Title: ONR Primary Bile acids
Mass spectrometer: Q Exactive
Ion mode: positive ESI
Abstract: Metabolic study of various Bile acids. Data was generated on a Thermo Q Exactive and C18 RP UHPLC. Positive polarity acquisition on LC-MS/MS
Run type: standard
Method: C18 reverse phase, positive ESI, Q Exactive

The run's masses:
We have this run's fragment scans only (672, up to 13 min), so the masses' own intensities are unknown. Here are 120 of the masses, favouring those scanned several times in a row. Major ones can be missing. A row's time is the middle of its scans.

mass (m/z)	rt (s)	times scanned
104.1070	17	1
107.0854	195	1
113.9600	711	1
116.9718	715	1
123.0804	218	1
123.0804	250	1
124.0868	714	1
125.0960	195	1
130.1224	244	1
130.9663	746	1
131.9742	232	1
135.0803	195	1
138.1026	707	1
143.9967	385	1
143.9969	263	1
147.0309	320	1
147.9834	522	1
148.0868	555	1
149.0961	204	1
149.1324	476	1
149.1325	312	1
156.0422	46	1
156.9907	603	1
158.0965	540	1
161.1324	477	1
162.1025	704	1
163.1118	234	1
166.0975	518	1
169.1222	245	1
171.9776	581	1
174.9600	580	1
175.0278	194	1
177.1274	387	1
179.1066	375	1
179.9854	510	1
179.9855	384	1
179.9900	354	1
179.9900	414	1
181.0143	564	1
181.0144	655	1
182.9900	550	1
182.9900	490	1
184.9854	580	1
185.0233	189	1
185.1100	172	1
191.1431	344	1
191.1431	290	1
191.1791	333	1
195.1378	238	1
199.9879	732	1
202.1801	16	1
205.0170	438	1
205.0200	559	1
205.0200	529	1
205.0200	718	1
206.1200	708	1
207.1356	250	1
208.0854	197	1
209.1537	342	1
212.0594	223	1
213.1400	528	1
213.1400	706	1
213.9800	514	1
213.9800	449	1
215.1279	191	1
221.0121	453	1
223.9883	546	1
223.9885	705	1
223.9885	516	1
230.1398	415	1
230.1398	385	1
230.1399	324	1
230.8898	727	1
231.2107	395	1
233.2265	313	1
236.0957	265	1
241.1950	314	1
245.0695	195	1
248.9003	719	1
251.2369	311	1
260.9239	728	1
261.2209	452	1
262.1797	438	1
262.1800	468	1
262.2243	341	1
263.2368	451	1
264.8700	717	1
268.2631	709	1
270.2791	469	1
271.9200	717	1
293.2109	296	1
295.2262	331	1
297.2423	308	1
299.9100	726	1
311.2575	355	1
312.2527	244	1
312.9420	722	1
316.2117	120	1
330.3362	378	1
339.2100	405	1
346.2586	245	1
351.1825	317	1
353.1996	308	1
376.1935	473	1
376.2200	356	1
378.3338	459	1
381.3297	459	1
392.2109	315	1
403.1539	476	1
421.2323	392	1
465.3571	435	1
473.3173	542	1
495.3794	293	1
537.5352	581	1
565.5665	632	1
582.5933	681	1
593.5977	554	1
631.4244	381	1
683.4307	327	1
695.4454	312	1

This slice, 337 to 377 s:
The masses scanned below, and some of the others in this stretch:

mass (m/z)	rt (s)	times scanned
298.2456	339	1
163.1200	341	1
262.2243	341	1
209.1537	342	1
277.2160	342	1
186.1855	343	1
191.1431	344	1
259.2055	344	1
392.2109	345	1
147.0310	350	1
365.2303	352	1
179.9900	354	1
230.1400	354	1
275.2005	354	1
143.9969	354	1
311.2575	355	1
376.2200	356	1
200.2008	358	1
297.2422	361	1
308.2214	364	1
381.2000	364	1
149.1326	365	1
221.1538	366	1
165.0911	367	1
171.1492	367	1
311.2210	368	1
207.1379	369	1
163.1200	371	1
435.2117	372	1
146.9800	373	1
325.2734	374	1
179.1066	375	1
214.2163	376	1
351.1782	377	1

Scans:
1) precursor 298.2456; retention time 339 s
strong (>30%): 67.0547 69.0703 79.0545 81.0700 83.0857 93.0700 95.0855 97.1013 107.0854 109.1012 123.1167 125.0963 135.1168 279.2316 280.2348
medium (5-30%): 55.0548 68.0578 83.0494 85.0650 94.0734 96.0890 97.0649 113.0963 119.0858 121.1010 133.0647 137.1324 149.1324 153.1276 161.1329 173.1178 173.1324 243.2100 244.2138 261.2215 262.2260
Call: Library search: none. Formula: undetermined. Precursor loses H2O to 280.2348. Fragments with one fitting formula: 97.1013 C7H13+, 97.0649 C6H9O+, 95.0855 C7H11+, 93.0700 C7H9+, 85.0650 C5H9O+, 83.0857 C6H11+, 83.0494 C5H7O+, 81.0700 C6H9+, 79.0545 C6H7+, 69.0703 C5H9+, 67.0547 C5H7+, 55.0548 C4H7+.

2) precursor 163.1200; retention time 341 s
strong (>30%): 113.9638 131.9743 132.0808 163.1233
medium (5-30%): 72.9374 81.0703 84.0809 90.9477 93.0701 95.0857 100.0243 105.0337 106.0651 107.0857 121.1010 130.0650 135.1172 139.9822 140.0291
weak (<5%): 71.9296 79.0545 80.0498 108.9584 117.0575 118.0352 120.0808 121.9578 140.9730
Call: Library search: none. Formula: undetermined. Fragments with one fitting formula: 95.0857 C7H11+, 84.0809 C5H10N+, 81.0703 C6H9+.

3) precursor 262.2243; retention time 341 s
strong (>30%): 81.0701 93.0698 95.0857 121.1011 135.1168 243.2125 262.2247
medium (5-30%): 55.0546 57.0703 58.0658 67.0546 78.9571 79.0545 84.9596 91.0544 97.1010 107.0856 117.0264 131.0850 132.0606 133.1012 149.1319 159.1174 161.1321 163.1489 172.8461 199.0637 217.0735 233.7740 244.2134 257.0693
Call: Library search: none. Formula: undetermined. Fragments with one fitting formula: 97.1010 C7H13+, 95.0857 C7H11+, 81.0701 C6H9+, 67.0546 C5H7+, 58.0658 C3H8N+, 57.0703 C4H9+, 55.0546 C4H7+.

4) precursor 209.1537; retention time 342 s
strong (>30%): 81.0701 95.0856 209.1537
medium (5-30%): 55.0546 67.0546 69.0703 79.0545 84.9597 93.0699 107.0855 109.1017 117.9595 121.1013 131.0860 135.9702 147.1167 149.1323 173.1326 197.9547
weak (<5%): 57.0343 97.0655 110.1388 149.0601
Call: Composition C13H21O2+; not identified further.
Peak assignments:
- m/z 209.1537 C13H21O2+ (precursor)
- m/z 173.1326 C13H17+ (loss of 2 H2O)
- m/z 149.1323 C11H17+ (loss of C2H4O2)
- m/z 147.1167 C11H15+ (loss of C2H6O2)
- m/z 131.0860 C10H11+
- m/z 121.1013 C9H13+ (loss of C4H8O2)
- m/z 109.1017 C8H13+
- m/z 107.0855 C8H11+
- m/z 97.0655 C6H9O+
- m/z 95.0856 C7H11+
- m/z 93.0699 C7H9+
- m/z 81.0701 C6H9+
- m/z 79.0545 C6H7+
- m/z 69.0703 C5H9+
- m/z 67.0546 C5H7+
- m/z 57.0343 C3H5O+
- m/z 55.0546 C4H7+

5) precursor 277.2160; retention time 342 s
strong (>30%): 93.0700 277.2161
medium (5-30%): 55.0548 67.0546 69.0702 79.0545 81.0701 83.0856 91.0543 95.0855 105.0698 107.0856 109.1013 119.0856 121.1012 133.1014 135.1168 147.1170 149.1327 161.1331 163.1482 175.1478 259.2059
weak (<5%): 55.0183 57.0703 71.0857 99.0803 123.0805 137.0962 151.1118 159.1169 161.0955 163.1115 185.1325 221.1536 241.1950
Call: Composition C18H29O2+; not identified further.
Peak assignments:
- m/z 277.2161 C18H29O2+ (precursor)
- m/z 259.2059 C18H27O+ (loss of H2O)
- m/z 241.1950 C18H25+ (loss of 2 H2O)
- m/z 221.1536 C14H21O2+ (loss of C4H8)
- m/z 175.1478 C13H19+
- m/z 163.1482 C12H19+
- m/z 163.1115 C11H15O+
- m/z 161.1331 C12H17+
- m/z 161.0955 C11H13O+
- m/z 159.1169 C12H15+
- m/z 151.1118 C10H15O+
- m/z 149.1327 C11H17+
- m/z 147.1170 C11H15+
- m/z 137.0962 C9H13O+
- m/z 135.1168 C10H15+
- m/z 133.1014 C10H13+
- m/z 123.0805 C8H11O+
- m/z 121.1012 C9H13+
- m/z 119.0856 C9H11+
- m/z 109.1013 C8H13+
- m/z 107.0856 C8H11+
- m/z 105.0698 C8H9+
- m/z 99.0803 C6H11O+
- m/z 95.0855 C7H11+
- m/z 93.0700 C7H9+
- m/z 91.0543 C7H7+
- m/z 83.0856 C6H11+
- m/z 81.0701 C6H9+
- m/z 79.0545 C6H7+
- m/z 71.0857 C5H11+
- m/z 69.0702 C5H9+
- m/z 67.0546 C5H7+
- m/z 57.0703 C4H9+
- m/z 55.0548 C4H7+
- m/z 55.0183 C3H3O+

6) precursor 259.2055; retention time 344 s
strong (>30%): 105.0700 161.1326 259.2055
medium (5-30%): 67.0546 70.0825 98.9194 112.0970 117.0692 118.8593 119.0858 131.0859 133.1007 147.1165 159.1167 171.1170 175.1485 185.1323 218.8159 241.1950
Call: Composition C18H27O+; not identified further.
Peak assignments:
- m/z 259.2055 C18H27O+ (precursor)
- m/z 241.1950 C18H25+ (loss of H2O)
- m/z 185.1323 C14H17+ (loss of C4H10O)
- m/z 175.1485 C13H19+ (loss of C5H8O)
- m/z 171.1170 C13H15+ (loss of C5H12O)
- m/z 161.1326 C12H17+ (loss of C6H10O)
- m/z 159.1167 C12H15+
- m/z 147.1165 C11H15+
- m/z 133.1007 C10H13+
- m/z 131.0859 C10H11+
- m/z 119.0858 C9H11+
- m/z 117.0692 C9H9+
- m/z 105.0700 C8H9+
- m/z 67.0546 C5H7+

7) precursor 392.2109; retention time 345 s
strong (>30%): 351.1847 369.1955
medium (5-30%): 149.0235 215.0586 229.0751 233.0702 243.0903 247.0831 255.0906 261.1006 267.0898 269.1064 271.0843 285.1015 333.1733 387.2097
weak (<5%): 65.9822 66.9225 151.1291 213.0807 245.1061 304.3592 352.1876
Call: Probably not a sample metabolite as such: iron adduct ion, FeC18H37N2O2Na+.

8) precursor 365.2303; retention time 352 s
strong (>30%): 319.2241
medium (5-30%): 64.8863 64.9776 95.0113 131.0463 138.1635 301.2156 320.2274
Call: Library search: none. Formula: undetermined. Precursor loses CH2O2 to 319.2241, CH2O2 + H2O to 301.2156.

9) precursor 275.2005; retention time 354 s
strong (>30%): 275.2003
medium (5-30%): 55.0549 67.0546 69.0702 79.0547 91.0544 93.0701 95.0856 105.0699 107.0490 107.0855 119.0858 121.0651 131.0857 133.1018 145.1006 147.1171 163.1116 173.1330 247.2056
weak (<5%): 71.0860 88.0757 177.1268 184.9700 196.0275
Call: Composition C18H27O2+; not identified further.
Peak assignments:
- m/z 275.2003 C18H27O2+ (precursor)
- m/z 247.2056 C17H27O+ (loss of CO)
- m/z 177.1268 C12H17O+ (loss of C6H10O)
- m/z 173.1330 C13H17+
- m/z 163.1116 C11H15O+
- m/z 147.1171 C11H15+
- m/z 145.1006 C11H13+
- m/z 133.1018 C10H13+
- m/z 131.0857 C10H11+
- m/z 121.0651 C8H9O+
- m/z 119.0858 C9H11+
- m/z 107.0855 C8H11+
- m/z 107.0490 C7H7O+
- m/z 105.0699 C8H9+
- m/z 95.0856 C7H11+
- m/z 93.0701 C7H9+
- m/z 91.0544 C7H7+
- m/z 79.0547 C6H7+
- m/z 71.0860 C5H11+
- m/z 69.0702 C5H9+
- m/z 67.0546 C5H7+
- m/z 55.0549 C4H7+

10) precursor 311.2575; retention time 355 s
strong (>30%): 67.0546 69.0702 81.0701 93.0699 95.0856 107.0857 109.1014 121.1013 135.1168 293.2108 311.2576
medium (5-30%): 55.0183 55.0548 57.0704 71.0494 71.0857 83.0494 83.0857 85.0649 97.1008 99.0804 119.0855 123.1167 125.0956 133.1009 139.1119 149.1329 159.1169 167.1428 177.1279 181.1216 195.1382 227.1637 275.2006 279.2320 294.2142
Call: Composition C19H35O3+; not identified further.
Peak assignments:
- m/z 311.2576 C19H35O3+ (precursor)
- m/z 279.2320 C18H31O2+ (loss of CH4O)
- m/z 227.1637 C13H23O3+ (loss of C6H12)
- m/z 195.1382 C12H19O2+
- m/z 181.1216 C11H17O2+
- m/z 167.1428 C11H19O+
- m/z 159.1169 C12H15+
- m/z 149.1329 C11H17+
- m/z 139.1119 C9H15O+
- m/z 135.1168 C10H15+
- m/z 133.1009 C10H13+
- m/z 125.0956 C8H13O+
- m/z 123.1167 C9H15+
- m/z 121.1013 C9H13+
- m/z 119.0855 C9H11+
- m/z 109.1014 C8H13+
- m/z 107.0857 C8H11+
- m/z 99.0804 C6H11O+
- m/z 97.1008 C7H13+
- m/z 95.0856 C7H11+
- m/z 93.0699 C7H9+
- m/z 85.0649 C5H9O+
- m/z 83.0857 C6H11+
- m/z 83.0494 C5H7O+
- m/z 81.0701 C6H9+
- m/z 71.0857 C5H11+
- m/z 71.0494 C4H7O+
- m/z 69.0702 C5H9+
- m/z 67.0546 C5H7+
- m/z 57.0704 C4H9+
- m/z 55.0548 C4H7+
- m/z 55.0183 C3H3O+

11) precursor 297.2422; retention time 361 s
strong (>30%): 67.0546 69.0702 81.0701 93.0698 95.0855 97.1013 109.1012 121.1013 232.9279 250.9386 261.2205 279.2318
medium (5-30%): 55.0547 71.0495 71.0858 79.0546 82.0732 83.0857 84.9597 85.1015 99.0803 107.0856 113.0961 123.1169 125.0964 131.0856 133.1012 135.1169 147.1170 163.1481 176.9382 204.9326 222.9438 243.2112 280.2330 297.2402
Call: Composition C18H33O3+; not identified further.
Peak assignments:
- m/z 297.2402 C18H33O3+ (precursor)
- m/z 279.2318 C18H31O2+ (loss of H2O)
- m/z 261.2205 C18H29O+ (loss of 2 H2O)
- m/z 243.2112 C18H27+ (loss of 3 H2O)
- m/z 163.1481 C12H19+
- m/z 147.1170 C11H15+
- m/z 135.1169 C10H15+
- m/z 133.1012 C10H13+
- m/z 131.0856 C10H11+
- m/z 125.0964 C8H13O+
- m/z 123.1169 C9H15+
- m/z 121.1013 C9H13+
- m/z 113.0961 C7H13O+
- m/z 109.1012 C8H13+
- m/z 107.0856 C8H11+
- m/z 99.0803 C6H11O+
- m/z 97.1013 C7H13+
- m/z 95.0855 C7H11+
- m/z 93.0698 C7H9+
- m/z 85.1015 C6H13+
- m/z 83.0857 C6H11+
- m/z 81.0701 C6H9+
- m/z 79.0546 C6H7+
- m/z 71.0858 C5H11+
- m/z 71.0495 C4H7O+
- m/z 69.0702 C5H9+
- m/z 67.0546 C5H7+
- m/z 55.0547 C4H7+

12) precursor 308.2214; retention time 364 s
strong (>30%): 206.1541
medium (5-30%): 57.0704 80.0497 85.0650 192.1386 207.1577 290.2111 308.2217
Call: C18H30NO3+; most likely C18H29NO3 as [M+H]+. No structure assigned.
Peak assignments:
- m/z 308.2217 C18H30NO3+ (precursor)
- m/z 290.2111 C18H28NO2+ (loss of H2O)
- m/z 206.1541 C13H20NO+
- m/z 192.1386 C12H18NO+
- m/z 85.0650 C5H9O+
- m/z 80.0497 C5H6N+
- m/z 57.0704 C4H9+

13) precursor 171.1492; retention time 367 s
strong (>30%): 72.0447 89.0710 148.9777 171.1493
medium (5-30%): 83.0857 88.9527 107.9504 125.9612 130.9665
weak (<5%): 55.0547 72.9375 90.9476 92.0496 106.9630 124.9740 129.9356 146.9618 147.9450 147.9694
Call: Composition C9H19N2O+; not identified further.
Structure candidates for C9H18N2O [M+H]+, most likely first:
- 3-Cyclohexyl-1,1-dimethylurea, CN(C)C(=O)NC1CCCCC1 19%
- none of these 81%
Peak assignments:
- m/z 171.1493 C9H19N2O+ (precursor)
- m/z 89.0710 C3H9N2O+ (loss of C6H10)
- m/z 83.0857 C6H11+ (loss of C3H8N2O)
- m/z 72.0447 C3H6NO+ (loss of C6H13N)
- m/z 55.0547 C4H7+

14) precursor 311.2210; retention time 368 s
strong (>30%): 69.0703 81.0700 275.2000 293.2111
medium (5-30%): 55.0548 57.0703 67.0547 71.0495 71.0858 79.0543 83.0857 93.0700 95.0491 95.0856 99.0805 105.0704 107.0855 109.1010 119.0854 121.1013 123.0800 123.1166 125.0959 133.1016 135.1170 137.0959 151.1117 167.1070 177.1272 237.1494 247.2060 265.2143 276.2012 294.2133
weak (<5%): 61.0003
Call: Composition C18H31O4+; not identified further.
Peak assignments:
- m/z 293.2111 C18H29O3+ (loss of H2O)
- m/z 275.2000 C18H27O2+ (loss of 2 H2O)
- m/z 247.2060 C17H27O+ (loss of CH2O2 + H2O)
- m/z 237.1494 C14H21O3+ (loss of C4H10O)
- m/z 177.1272 C12H17O+
- m/z 167.1070 C10H15O2+
- m/z 151.1117 C10H15O+
- m/z 137.0959 C9H13O+
- m/z 135.1170 C10H15+
- m/z 133.1016 C10H13+
- m/z 125.0959 C8H13O+
- m/z 123.1166 C9H15+
- m/z 123.0800 C8H11O+
- m/z 121.1013 C9H13+
- m/z 119.0854 C9H11+
- m/z 109.1010 C8H13+
- m/z 107.0855 C8H11+
- m/z 105.0704 C8H9+
- m/z 99.0805 C6H11O+
- m/z 95.0856 C7H11+
- m/z 95.0491 C6H7O+
- m/z 93.0700 C7H9+
- m/z 83.0857 C6H11+
- m/z 81.0700 C6H9+
- m/z 79.0543 C6H7+
- m/z 71.0858 C5H11+
- m/z 71.0495 C4H7O+
- m/z 69.0703 C5H9+
- m/z 67.0547 C5H7+
- m/z 57.0703 C4H9+
- m/z 55.0548 C4H7+

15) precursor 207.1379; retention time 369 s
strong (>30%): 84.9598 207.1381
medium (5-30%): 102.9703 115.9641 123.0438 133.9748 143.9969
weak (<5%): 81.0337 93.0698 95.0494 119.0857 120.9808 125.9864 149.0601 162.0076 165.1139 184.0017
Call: Ion formula probably C13H19O2+. The call may need more than this one scan.

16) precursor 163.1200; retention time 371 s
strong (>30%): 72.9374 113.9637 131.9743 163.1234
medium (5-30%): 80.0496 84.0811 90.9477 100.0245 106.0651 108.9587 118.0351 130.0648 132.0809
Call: Likely inorganic or metal-containing ion.

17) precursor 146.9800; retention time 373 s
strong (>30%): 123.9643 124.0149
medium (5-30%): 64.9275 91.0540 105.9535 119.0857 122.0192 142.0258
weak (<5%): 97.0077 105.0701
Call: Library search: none. Formula: undetermined.

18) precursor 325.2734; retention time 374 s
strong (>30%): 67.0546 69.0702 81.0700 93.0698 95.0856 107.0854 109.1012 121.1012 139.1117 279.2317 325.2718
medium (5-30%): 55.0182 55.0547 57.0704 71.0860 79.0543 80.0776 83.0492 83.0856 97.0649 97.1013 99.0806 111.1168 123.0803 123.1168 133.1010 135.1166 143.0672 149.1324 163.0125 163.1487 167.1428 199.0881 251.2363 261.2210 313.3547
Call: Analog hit: MG 16:1 | [M+H-H2O]+ | delta +14.0157 | +CH2. That gives C20H37O3+. Reads as one more CH2 (methylated form or homolog). The link is tentative.
Peak assignments:
- m/z 325.2718 C20H37O3+ (precursor)
- m/z 251.2363 C17H31O+ (loss of C3H6O2)
- m/z 163.1487 C12H19+
- m/z 149.1324 C11H17+
- m/z 139.1117 C9H15O+
- m/z 135.1166 C10H15+
- m/z 123.1168 C9H15+
- m/z 123.0803 C8H11O+
- m/z 121.1012 C9H13+
- m/z 111.1168 C8H15+
- m/z 109.1012 C8H13+
- m/z 107.0854 C8H11+
- m/z 99.0806 C6H11O+
- m/z 97.1013 C7H13+
- m/z 97.0649 C6H9O+
- m/z 95.0856 C7H11+
- m/z 93.0698 C7H9+
- m/z 83.0856 C6H11+
- m/z 81.0700 C6H9+
- m/z 79.0543 C6H7+
- m/z 71.0860 C5H11+
- m/z 69.0702 C5H9+
- m/z 67.0546 C5H7+
- m/z 57.0704 C4H9+
- m/z 55.0547 C4H7+

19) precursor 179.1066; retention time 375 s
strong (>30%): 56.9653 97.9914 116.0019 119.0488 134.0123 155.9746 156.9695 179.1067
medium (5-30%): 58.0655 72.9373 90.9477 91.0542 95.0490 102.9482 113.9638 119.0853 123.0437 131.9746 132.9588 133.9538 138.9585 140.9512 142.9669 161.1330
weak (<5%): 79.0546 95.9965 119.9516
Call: Ion formula probably C11H15O2+. Possibly formed in the source. Some main peaks are unassigned, so the spectrum may be mixed.

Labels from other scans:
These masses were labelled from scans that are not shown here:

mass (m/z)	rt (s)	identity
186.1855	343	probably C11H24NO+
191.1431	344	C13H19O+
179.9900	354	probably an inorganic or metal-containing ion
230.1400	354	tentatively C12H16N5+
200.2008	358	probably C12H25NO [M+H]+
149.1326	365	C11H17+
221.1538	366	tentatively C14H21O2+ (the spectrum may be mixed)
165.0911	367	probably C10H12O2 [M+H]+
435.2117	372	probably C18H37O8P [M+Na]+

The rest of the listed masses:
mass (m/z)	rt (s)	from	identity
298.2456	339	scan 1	unknown
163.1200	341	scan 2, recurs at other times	unknown (perhaps background, or a peak's tail)
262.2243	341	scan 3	unknown
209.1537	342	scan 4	C13H21O2+
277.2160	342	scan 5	C18H29O2+
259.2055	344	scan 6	C18H27O+
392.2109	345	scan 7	probably an iron adduct ion
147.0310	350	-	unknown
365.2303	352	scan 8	unknown
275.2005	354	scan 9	C18H27O2+
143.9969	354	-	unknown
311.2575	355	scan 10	C19H35O3+
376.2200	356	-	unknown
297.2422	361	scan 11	C18H33O3+
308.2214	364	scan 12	probably C18H29NO3 [M+H]+
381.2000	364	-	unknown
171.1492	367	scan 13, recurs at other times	C9H19N2O+ (perhaps background, or a peak's tail)
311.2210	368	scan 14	C18H31O4+
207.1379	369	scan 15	tentatively C13H19O2+
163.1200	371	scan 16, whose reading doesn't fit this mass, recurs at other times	unknown (perhaps background, or a peak's tail)
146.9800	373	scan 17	unknown
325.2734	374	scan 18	C20H37O3+
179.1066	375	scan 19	tentatively C11H15O2+ (the spectrum may be mixed)
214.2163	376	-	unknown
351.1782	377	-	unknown